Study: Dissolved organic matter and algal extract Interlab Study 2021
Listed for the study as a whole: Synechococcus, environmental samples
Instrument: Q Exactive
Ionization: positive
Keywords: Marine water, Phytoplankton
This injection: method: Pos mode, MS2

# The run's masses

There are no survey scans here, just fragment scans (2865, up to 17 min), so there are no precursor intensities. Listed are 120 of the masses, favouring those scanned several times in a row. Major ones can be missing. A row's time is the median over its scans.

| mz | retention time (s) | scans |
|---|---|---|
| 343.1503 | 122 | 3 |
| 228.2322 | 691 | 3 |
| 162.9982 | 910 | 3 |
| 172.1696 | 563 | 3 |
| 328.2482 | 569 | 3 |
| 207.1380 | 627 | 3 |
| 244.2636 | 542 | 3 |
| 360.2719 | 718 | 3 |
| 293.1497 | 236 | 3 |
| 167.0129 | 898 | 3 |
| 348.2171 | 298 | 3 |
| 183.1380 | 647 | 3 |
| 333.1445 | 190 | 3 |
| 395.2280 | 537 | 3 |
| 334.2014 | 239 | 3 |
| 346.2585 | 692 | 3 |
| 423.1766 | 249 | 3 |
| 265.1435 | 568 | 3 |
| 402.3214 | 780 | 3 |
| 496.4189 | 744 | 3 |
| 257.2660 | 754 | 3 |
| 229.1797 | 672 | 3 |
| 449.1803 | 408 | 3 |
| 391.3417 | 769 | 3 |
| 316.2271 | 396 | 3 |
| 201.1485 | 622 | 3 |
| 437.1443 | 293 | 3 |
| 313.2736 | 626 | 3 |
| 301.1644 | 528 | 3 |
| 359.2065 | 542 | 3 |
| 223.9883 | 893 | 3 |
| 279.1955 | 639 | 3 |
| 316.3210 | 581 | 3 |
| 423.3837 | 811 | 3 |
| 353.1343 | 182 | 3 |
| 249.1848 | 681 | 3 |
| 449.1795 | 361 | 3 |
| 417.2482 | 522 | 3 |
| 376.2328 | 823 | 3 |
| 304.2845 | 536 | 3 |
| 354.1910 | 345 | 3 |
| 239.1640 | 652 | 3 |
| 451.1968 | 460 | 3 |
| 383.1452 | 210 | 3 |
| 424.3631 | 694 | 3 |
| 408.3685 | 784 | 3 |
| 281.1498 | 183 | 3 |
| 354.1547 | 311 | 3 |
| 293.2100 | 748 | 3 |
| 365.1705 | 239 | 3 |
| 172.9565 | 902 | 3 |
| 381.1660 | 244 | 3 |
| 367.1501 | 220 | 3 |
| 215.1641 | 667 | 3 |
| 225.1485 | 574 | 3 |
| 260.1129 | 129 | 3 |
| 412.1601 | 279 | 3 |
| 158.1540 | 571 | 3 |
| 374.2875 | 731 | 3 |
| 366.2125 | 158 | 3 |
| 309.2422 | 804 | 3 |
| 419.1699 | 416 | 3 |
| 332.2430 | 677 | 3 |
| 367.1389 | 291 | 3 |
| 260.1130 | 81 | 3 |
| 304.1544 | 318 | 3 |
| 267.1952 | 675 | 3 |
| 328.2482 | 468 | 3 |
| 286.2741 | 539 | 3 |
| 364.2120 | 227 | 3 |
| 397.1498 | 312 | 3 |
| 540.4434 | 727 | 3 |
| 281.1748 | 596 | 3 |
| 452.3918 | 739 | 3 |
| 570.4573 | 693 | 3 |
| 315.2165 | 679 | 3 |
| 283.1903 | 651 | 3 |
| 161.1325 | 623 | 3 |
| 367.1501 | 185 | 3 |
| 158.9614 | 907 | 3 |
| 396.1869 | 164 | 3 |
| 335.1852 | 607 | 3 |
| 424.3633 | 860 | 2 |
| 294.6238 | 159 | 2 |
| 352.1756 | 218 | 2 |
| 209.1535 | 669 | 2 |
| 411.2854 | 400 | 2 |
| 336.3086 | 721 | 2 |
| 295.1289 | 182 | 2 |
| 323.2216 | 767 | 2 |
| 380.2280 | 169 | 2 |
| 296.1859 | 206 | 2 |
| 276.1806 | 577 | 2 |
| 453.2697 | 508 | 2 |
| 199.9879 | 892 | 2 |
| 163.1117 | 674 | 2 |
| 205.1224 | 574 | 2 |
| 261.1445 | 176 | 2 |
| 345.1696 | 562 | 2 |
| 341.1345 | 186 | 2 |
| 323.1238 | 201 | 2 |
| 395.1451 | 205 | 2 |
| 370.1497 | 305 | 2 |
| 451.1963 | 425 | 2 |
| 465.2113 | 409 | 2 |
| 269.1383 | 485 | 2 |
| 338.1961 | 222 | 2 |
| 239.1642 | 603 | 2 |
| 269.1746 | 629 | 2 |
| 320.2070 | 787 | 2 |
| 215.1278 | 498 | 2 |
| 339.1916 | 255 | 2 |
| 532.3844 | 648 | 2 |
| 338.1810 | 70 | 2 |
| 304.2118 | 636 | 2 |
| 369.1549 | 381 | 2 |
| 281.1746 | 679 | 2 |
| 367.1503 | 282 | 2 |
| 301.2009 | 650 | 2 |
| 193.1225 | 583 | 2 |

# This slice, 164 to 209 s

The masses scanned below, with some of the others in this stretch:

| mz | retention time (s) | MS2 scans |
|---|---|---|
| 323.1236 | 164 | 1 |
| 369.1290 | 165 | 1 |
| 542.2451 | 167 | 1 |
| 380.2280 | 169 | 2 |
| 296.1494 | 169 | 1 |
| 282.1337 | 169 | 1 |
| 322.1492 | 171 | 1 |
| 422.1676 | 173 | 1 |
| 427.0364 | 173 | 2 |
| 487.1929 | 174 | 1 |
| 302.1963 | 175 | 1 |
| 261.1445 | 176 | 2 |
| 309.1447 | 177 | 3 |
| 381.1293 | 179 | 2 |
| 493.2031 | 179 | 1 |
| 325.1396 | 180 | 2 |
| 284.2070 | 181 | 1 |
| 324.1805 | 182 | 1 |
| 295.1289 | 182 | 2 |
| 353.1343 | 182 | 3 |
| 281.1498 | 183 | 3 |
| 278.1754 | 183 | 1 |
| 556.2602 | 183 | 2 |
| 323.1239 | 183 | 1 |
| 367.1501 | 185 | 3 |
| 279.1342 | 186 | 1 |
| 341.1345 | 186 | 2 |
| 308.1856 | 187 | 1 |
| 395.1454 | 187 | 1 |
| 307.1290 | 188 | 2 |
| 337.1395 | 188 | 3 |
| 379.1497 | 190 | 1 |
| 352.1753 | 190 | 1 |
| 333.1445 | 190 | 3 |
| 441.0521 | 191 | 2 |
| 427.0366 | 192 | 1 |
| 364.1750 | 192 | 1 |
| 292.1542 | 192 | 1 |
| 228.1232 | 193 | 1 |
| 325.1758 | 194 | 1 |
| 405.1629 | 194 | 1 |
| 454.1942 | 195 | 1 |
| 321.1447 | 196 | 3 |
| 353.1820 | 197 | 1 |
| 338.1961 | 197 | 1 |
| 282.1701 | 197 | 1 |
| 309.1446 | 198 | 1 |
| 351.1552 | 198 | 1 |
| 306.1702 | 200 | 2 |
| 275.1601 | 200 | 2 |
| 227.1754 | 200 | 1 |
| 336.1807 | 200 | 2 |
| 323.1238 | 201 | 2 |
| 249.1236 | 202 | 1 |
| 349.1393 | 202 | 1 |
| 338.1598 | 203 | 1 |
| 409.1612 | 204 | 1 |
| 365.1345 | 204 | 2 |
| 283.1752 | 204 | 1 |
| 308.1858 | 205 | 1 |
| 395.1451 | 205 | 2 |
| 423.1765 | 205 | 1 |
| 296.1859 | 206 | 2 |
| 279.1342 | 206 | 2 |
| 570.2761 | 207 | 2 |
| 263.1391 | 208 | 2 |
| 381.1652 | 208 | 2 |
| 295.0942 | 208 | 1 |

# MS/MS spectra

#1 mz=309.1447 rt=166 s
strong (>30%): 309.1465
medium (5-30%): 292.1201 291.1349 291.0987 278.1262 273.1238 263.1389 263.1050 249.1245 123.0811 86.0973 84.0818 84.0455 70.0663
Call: Composition C15H21N2O5+; not identified further.
Peak formulas, by exact mass:
70.0663 C4H8N+
84.0455 C4H6NO+
84.0818 C5H10N+
86.0973 C5H12N+
249.1245 C13H17N2O3+ (loss of C2H4O2)
263.1050 C13H15N2O4+ (loss of C2H6O)
291.1349 C15H19N2O4+ (loss of H2O)
292.1201 C15H18NO5+ (loss of NH3)
309.1465 C15H21N2O5+ precursor

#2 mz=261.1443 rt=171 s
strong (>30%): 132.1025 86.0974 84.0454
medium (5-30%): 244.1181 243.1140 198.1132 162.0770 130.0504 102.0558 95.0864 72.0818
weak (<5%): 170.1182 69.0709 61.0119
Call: C11H20N2O5, [M+H]+: gamma-Glutamylleucine or an isomer (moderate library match). CC(C)CC(NC(=O)CCC(N)C(=O)O)C(=O)O.
Peak formulas, by exact mass:
84.0454 C4H6NO+ (loss of C7H15NO4)
86.0974 C5H12N+ (loss of C6H9NO5)
102.0558 C4H8NO2+ (loss of C7H13NO3)
130.0504 C5H8NO3+ (loss of C6H13NO2)
132.1025 C6H14NO2+ (loss of C5H7NO3)
170.1182 C9H16NO2+ (loss of C2H5NO3)
198.1132 C10H16NO3+ (loss of CH5NO2)

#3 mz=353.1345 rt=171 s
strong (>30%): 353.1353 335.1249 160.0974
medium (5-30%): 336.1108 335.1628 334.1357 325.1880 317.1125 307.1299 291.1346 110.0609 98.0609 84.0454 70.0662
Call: Composition C16H21N2O7+; not identified further.
Peak formulas, by exact mass:
70.0662 C4H8N+
84.0454 C4H6NO+
98.0609 C5H8NO+
110.0609 C6H8NO+
160.0974 C7H14NO3+ (loss of C9H7NO4)
307.1299 C15H19N2O5+ (loss of CH2O2)
335.1249 C16H19N2O6+ (loss of H2O)
336.1108 C16H18NO7+ (loss of NH3)
353.1353 C16H21N2O7+ precursor

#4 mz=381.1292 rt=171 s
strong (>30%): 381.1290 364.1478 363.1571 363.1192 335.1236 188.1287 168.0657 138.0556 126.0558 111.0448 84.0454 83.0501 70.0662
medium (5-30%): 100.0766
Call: Low-mass fragments fit 138.0556 C7H8NO2+, 126.0558 C6H8NO2+, 111.0448 C6H7O2+, 100.0766 C5H10NO+, 84.0454 C4H6NO+, 83.0501 C5H7O+. Possible markers: 84.0454 (glutamate or glutamine fragment).

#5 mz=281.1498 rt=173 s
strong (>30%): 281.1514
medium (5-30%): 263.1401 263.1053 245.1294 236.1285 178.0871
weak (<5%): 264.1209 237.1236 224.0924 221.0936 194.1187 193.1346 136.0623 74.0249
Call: C14H21N2O4+; most likely C14H20N2O4 as [M+H]+. No structure assigned.
Peak formulas, by exact mass:
74.0249 C2H4NO2+
136.0623 C4H10NO4+ (loss of C10H11N)
178.0871 C10H12NO2+ (loss of C4H9NO2)
193.1346 C11H17N2O+ (loss of C3H4O3)
194.1187 C11H16NO2+ (loss of C3H5NO2)
221.0936 C11H13N2O3+ (loss of C3H8O)
224.0924 C11H14NO4+ (loss of C3H7N)
245.1294 C14H17N2O2+ (loss of 2 H2O)
263.1401 C14H19N2O3+ (loss of H2O)
281.1514 C14H21N2O4+ precursor

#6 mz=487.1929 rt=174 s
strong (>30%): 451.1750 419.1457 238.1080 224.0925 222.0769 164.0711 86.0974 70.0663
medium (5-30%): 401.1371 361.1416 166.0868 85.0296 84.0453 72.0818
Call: Neutral losses: 2 H2O to 451.1750. Low-mass fragments fit 86.0974 C5H12N+, 84.0453 C4H6NO+. Possible markers: 86.0974 (leucine or isoleucine immonium), 84.0453 (glutamate or glutamine fragment).

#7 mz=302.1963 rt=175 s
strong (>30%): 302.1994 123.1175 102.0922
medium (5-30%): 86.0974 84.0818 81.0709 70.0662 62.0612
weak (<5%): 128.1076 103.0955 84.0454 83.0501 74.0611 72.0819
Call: [M+H]+ of C15H27NO5; best candidate, uncertain: CC1(C)CC(OC(=O)CCC(=O)O)CC(C)(C)N1CCO.
Peak formulas, by exact mass:
62.0612 C2H8NO+
70.0662 C4H8N+
72.0819 C4H10N+
81.0709 C6H9+
84.0818 C5H10N+
86.0974 C5H12N+
102.0922 C5H12NO+
123.1175 C9H15+ (loss of C6H13NO5)
302.1994 C15H28NO5+ precursor
Possible structures for C15H27NO5 [M+H]+ (probability):
61% CC1(C)CC(OC(=O)CCC(=O)O)CC(C)(C)N1CCO
5% CC1(C)CC(O)CC(C)(C)N1CCOC(=O)CCC(=O)O
4% CCON1C(C)(C)CC(OC(=O)CCC(=O)O)CC1(C)C
3% CC(O)N1C(C)(C)CC(OC(=O)CCC(=O)O)CC1(C)C
27% something else

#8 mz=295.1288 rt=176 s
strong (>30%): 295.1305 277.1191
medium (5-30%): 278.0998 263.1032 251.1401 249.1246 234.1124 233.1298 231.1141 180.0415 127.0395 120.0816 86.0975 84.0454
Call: Composition C14H19N2O5+; not identified further.
Peak formulas, by exact mass:
84.0454 C4H6NO+
86.0975 C5H12N+
120.0816 C8H10N+ (loss of C6H9NO5)
127.0395 C6H7O3+ (loss of C8H12N2O2)
231.1141 C13H15N2O2+ (loss of CH2O2 + H2O)
233.1298 C13H17N2O2+ (loss of CH2O3)
249.1246 C13H17N2O3+ (loss of CH2O2)
251.1401 C13H19N2O3+ (loss of CO2)
277.1191 C14H17N2O4+ (loss of H2O)
295.1305 C14H19N2O5+ precursor

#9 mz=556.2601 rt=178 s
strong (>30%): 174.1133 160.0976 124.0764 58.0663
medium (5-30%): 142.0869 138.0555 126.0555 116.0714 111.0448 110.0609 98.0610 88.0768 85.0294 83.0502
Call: Low-mass fragments fit 174.1133 C8H16NO3+, 160.0976 C7H14NO3+, 142.0869 C7H12NO2+, 138.0555 C7H8NO2+, 126.0555 C6H8NO2+, 124.0764 C7H10NO+, 116.0714 C5H10NO2+, 111.0448 C6H7O2+, 110.0609 C6H8NO+, 98.0610 C5H8NO+, 88.0768 C4H10NO+, 85.0294 C4H5O2+.

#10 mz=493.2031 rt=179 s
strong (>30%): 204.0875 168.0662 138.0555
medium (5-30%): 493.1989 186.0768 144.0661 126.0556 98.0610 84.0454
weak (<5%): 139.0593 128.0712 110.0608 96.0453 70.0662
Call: Composition C20H33N2O12+; not identified further.
Peak formulas, by exact mass:
84.0454 C4H6NO+
96.0453 C5H6NO+
98.0610 C5H8NO+
110.0608 C6H8NO+
126.0556 C6H8NO2+
138.0555 C7H8NO2+
144.0661 C6H10NO3+
168.0662 C8H10NO3+
186.0768 C8H12NO4+
204.0875 C8H14NO5+

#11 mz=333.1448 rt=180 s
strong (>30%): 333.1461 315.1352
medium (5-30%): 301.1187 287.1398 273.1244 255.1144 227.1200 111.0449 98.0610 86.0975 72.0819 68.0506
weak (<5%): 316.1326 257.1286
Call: Composition C17H21N2O5+; not identified further.
Peak formulas, by exact mass:
68.0506 C4H6N+
72.0819 C4H10N+
86.0975 C5H12N+
98.0610 C5H8NO+
111.0449 C6H7O2+
227.1200 C14H15N2O+ (loss of C3H6O4)
255.1144 C15H15N2O2+ (loss of C2H6O3)
273.1244 C15H17N2O3+ (loss of C2H4O2)
315.1352 C17H19N2O4+ (loss of H2O)
333.1461 C17H21N2O5+ precursor

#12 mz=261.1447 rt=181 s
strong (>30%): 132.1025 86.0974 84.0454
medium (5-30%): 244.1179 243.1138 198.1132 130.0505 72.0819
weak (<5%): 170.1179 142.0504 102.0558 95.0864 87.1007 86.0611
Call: [M+H]+, C11H20N2O5, CC(C)CC(NC(=O)CCC(N)C(=O)O)C(=O)O, gamma-Glutamylleucine [level 2] Stereochemistry is not determined.
Peak formulas, by exact mass:
84.0454 C4H6NO+ (loss of C7H15NO4)
86.0611 C4H8NO+ (loss of C7H13NO4)
86.0974 C5H12N+ (loss of C6H9NO5)
102.0558 C4H8NO2+ (loss of C7H13NO3)
130.0505 C5H8NO3+ (loss of C6H13NO2)
132.1025 C6H14NO2+ (loss of C5H7NO3)
142.0504 C6H8NO3+ (loss of C5H13NO2)
170.1179 C9H16NO2+ (loss of C2H5NO3)
198.1132 C10H16NO3+ (loss of CH5NO2)

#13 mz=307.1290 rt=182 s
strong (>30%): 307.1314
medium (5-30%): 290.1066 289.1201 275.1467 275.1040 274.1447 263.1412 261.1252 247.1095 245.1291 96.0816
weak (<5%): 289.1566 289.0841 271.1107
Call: Composition C15H19N2O5+; not identified further.
Peak formulas, by exact mass:
96.0816 C6H10N+
245.1291 C14H17N2O2+ (loss of CH2O3)
247.1095 C13H15N2O3+ (loss of C2H4O2)
261.1252 C14H17N2O3+ (loss of CH2O2)
263.1412 C14H19N2O3+ (loss of CO2)
275.1040 C14H15N2O4+ (loss of CH4O)
289.1201 C15H17N2O4+ (loss of H2O)
307.1314 C15H19N2O5+ precursor

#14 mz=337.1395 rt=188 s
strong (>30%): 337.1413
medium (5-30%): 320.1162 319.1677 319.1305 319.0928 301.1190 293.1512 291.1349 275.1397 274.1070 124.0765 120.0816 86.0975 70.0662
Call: Composition C16H21N2O6+; not identified further.
Peak formulas, by exact mass:
70.0662 C4H8N+
86.0975 C5H12N+
120.0816 C8H10N+
124.0765 C7H10NO+
291.1349 C15H19N2O4+ (loss of CH2O2)
293.1512 C15H21N2O4+ (loss of CO2)
319.1305 C16H19N2O5+ (loss of H2O)
337.1413 C16H21N2O6+ precursor

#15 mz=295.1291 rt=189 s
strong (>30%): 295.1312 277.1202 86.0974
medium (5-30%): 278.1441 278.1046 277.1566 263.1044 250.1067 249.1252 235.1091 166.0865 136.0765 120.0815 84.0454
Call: Composition C14H19N2O5+; not identified further.
Peak formulas, by exact mass:
84.0454 C4H6NO+
86.0974 C5H12N+
120.0815 C8H10N+ (loss of C6H9NO5)
136.0765 C8H10NO+ (loss of C6H9NO4)
166.0865 C9H12NO2+ (loss of C5H7NO3)
235.1091 C12H15N2O3+ (loss of C2H4O2)
249.1252 C13H17N2O3+ (loss of CH2O2)
263.1044 C13H15N2O4+ (loss of CH4O)
277.1202 C14H17N2O4+ (loss of H2O)
278.1046 C14H16NO5+ (loss of NH3)
295.1312 C14H19N2O5+ precursor

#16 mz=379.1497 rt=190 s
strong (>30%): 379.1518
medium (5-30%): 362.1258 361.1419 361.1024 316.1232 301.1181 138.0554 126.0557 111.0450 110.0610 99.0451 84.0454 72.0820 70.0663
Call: Composition C18H23N2O7+; not identified further.
Peak formulas, by exact mass:
70.0663 C4H8N+
72.0820 C4H10N+
84.0454 C4H6NO+
99.0451 C5H7O2+
110.0610 C6H8NO+
111.0450 C6H7O2+
126.0557 C6H8NO2+
138.0554 C7H8NO2+
301.1181 C13H19NO7+•
361.1419 C18H21N2O6+ (loss of H2O)
362.1258 C18H20NO7+ (loss of NH3)
379.1518 C18H23N2O7+ precursor

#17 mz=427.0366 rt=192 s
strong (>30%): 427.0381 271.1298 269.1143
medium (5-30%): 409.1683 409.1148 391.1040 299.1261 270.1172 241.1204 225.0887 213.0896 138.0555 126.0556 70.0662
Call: Low-mass fragments fit 138.0555 C7H8NO2+, 126.0556 C6H8NO2+.

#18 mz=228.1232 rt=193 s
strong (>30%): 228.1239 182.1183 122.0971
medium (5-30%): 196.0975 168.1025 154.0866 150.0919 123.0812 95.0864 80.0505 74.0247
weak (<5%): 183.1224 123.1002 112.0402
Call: C11H18NO4+; most likely C11H17NO4 as [M+H]+. No structure assigned.
Peak formulas, by exact mass:
74.0247 C2H4NO2+ (loss of C9H14O2)
80.0505 C5H6N+ (loss of C6H12O4)
95.0864 C7H11+ (loss of C4H7NO4)
122.0971 C8H12N+ (loss of C3H6O4)
150.0919 C9H12NO+ (loss of C2H6O3)
154.0866 C8H12NO2+ (loss of C3H6O2)
168.1025 C9H14NO2+ (loss of C2H4O2)
182.1183 C10H16NO2+ (loss of CH2O2)
196.0975 C10H14NO3+ (loss of CH4O)
228.1239 C11H18NO4+ precursor
Possible structures for C11H17NO4 [M+H]+ (probability):
15% C=C(C)C1CNC(C(=O)O)C1CC(=O)OC (in silico)
85% something else

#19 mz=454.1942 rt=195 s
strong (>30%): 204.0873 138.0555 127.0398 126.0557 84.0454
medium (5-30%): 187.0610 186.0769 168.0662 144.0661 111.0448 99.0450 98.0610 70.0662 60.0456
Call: Low-mass fragments fit 168.0662 C8H10NO3+, 144.0661 C6H10NO3+, 138.0555 C7H8NO2+, 127.0398 C6H7O3+, 126.0557 C6H8NO2+, 111.0448 C6H7O2+, 99.0450 C5H7O2+, 98.0610 C5H8NO+, 84.0454 C4H6NO+. Possible markers: 84.0454 (glutamate or glutamine fragment).

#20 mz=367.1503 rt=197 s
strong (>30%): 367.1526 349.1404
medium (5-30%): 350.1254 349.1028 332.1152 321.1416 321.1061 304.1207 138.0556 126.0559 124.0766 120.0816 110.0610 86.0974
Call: Best ion formula, uncertain: C17H23N2O7+.
Peak formulas, by exact mass:
86.0974 C5H12N+
110.0610 C6H8NO+
120.0816 C8H10N+
124.0766 C7H10NO+
126.0559 C6H8NO2+
138.0556 C7H8NO2+
304.1207 C16H18NO5+ (loss of CH5NO2)
332.1152 C17H18NO6+ (loss of H2O + NH3)
350.1254 C17H20NO7+ (loss of NH3)
367.1526 C17H23N2O7+ precursor

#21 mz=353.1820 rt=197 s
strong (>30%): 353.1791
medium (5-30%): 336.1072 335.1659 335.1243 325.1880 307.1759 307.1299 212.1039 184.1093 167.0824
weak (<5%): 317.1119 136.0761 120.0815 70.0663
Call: Low-mass fragments fit 167.0824 C8H11N2O2+, 136.0761 C8H10NO+, 120.0815 C8H10N+. Possible markers: 136.0761 (tyrosine immonium), 120.0815 (phenylalanine immonium).

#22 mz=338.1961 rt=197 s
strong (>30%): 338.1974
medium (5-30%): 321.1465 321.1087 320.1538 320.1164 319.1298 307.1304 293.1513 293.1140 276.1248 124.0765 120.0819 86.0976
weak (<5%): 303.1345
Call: Best ion formula, uncertain: C18H28NO5+. This spectrum alone may not be enough to confirm it.

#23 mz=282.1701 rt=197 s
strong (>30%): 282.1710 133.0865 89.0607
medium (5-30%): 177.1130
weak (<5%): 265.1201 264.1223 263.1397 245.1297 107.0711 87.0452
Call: Composition C15H24NO4+; not identified further.
Peak formulas, by exact mass:
107.0711 C4H11O3+ (loss of C11H13NO)
282.1710 C15H24NO4+ precursor

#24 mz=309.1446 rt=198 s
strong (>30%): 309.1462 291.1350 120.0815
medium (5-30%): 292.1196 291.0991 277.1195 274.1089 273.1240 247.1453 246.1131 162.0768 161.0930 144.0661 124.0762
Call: C15H21N2O5+; most likely C15H20N2O5 as [M+H]+. No structure assigned.
Peak formulas, by exact mass:
120.0815 C8H10N+ (loss of C7H11NO5)
124.0762 C7H10NO+ (loss of C8H11NO4)
144.0661 C6H10NO3+ (loss of C9H11NO2)
161.0930 C6H13N2O3+ (loss of C9H8O2)
162.0768 C6H12NO4+ (loss of C9H9NO)
247.1453 C14H19N2O2+ (loss of CH2O3)
274.1089 C15H16NO4+ (loss of H2O + NH3)
277.1195 C14H17N2O4+ (loss of CH4O)
291.1350 C15H19N2O4+ (loss of H2O)
292.1196 C15H18NO5+ (loss of NH3)
309.1462 C15H21N2O5+ precursor

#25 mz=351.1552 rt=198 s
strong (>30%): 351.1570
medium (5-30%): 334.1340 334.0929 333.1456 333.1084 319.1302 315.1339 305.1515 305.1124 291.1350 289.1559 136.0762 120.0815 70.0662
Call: C17H23N2O6+; most likely C17H22N2O6 as [M+H]+. No structure assigned.
Peak formulas, by exact mass:
70.0662 C4H8N+
120.0815 C8H10N+
136.0762 C8H10NO+
289.1559 C16H21N2O3+ (loss of CH2O3)
291.1350 C15H19N2O4+ (loss of C2H4O2)
305.1515 C16H21N2O4+ (loss of CH2O2)
319.1302 C16H19N2O5+ (loss of CH4O)
351.1570 C17H23N2O6+ precursor
Possible structures for C17H22N2O6 [M+H]+ (probability):
12% NC1C2C(CC(=O)O)OCC=C3CN4CCC1(C(=O)C(=O)O)C4CC32
88% something else

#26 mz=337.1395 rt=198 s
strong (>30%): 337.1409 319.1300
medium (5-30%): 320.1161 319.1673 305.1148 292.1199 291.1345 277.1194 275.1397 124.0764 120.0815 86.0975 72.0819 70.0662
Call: Composition C16H21N2O6+; not identified further.
Peak formulas, by exact mass:
70.0662 C4H8N+
72.0819 C4H10N+
86.0975 C5H12N+
120.0815 C8H10N+
124.0764 C7H10NO+
277.1194 C14H17N2O4+ (loss of C2H4O2)
292.1199 C15H18NO5+ (loss of CH3NO)
305.1148 C15H17N2O5+ (loss of CH4O)
319.1300 C16H19N2O5+ (loss of H2O)
337.1409 C16H21N2O6+ precursor

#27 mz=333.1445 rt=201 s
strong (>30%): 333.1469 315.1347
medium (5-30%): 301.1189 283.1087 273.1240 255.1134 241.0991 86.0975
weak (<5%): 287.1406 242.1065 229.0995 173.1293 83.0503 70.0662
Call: C17H21N2O5+; most likely C17H20N2O5 as [M+H]+. No structure assigned.

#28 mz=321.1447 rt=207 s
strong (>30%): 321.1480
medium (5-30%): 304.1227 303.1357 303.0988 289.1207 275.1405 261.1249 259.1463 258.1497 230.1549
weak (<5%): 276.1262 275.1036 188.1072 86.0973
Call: Composition C16H21N2O5+; not identified further.
Peak formulas, by exact mass:
86.0973 C5H12N+
230.1549 C15H20NO+ (loss of CHNO4)
259.1463 C15H19N2O2+ (loss of CH2O3)
261.1249 C14H17N2O3+ (loss of C2H4O2)
275.1036 C14H15N2O4+ (loss of C2H6O)
275.1405 C15H19N2O3+ (loss of CH2O2)
289.1207 C15H17N2O4+ (loss of CH4O)
303.1357 C16H19N2O4+ (loss of H2O)
321.1480 C16H21N2O5+ precursor

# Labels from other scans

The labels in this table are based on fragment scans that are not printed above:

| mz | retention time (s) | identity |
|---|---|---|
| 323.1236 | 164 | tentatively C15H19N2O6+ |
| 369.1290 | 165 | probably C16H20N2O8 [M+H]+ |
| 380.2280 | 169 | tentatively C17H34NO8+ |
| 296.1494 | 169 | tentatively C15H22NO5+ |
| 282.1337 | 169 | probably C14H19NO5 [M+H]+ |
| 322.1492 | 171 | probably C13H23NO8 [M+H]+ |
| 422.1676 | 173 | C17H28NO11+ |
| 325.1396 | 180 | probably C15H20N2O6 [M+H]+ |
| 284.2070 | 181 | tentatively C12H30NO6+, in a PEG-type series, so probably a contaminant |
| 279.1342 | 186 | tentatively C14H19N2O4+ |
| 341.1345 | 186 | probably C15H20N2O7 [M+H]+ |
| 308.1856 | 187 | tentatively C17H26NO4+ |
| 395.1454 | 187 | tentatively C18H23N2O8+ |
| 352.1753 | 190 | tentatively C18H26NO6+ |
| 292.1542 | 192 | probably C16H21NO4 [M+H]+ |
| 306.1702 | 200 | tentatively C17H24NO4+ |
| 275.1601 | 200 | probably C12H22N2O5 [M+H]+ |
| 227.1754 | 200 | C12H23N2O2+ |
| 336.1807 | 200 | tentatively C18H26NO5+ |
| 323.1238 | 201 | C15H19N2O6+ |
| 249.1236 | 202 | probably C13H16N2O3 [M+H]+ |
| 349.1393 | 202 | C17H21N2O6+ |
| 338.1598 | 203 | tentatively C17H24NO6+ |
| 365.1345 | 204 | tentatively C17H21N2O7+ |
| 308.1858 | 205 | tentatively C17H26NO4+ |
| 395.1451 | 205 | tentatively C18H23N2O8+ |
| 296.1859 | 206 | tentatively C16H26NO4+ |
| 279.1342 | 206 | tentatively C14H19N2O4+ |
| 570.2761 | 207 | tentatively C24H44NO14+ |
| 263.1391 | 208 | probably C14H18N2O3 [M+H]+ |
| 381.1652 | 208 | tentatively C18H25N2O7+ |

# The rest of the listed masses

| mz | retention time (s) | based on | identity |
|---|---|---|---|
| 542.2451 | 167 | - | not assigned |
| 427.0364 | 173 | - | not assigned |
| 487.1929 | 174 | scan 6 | not assigned |
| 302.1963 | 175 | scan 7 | tentatively CC1(C)CC(OC(=O)CCC(=O)O)CC(C)(C)N1CCO, C15H27NO5 [M+H]+, usually a lab contaminant |
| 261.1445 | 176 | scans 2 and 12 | putatively gamma-Glutamylleucine or an isomer, C11H20N2O5 [M+H]+ |
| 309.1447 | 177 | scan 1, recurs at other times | C15H21N2O5+ (perhaps background, or a peak's tail) |
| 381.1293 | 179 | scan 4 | not assigned |
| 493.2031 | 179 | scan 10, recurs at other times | C20H33N2O12+ (perhaps background, or a peak's tail) |
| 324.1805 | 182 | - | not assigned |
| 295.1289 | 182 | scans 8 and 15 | C14H19N2O5+ |
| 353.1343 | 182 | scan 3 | C16H21N2O7+ |
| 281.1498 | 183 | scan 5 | probably C14H20N2O4 [M+H]+ |
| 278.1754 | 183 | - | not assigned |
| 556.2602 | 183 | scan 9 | not assigned |
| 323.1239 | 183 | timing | probably [M+H-H2O]+ of the molecule that gives 341.1345 (C15H20N2O7) |
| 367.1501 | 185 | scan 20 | tentatively C17H23N2O7+ |
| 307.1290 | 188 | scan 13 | C15H19N2O5+ |
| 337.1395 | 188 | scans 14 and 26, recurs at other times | C16H21N2O6+ (perhaps background, or a peak's tail) |
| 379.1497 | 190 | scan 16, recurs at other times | C18H23N2O7+ (perhaps background, or a peak's tail) |
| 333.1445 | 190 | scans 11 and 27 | probably C17H20N2O5 [M+H]+ |
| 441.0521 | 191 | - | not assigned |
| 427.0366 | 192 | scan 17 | not assigned |
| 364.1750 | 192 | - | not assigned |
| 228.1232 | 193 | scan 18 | probably C11H17NO4 [M+H]+ |
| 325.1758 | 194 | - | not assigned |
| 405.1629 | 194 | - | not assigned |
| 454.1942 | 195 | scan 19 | not assigned |
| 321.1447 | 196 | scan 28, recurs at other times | C16H21N2O5+ (perhaps background, or a peak's tail) |
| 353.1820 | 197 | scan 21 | not assigned |
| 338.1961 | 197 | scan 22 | tentatively C18H28NO5+ |
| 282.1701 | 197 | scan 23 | C15H24NO4+ |
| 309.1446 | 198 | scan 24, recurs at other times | probably C15H20N2O5 [M+H]+ (perhaps background, or a peak's tail) |
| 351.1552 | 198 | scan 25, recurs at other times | probably C17H22N2O6 [M+H]+ (perhaps background, or a peak's tail) |
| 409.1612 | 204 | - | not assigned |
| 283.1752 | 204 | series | probably an ethoxylated polymer, one of a series with steps of C2H4O |
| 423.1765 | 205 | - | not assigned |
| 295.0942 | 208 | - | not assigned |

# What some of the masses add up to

- At 186 s, 2 masses probably come from one molecule, C15H20N2O7: 341.1345 [M+H]+ and 323.1239 [M+H-H2O]+.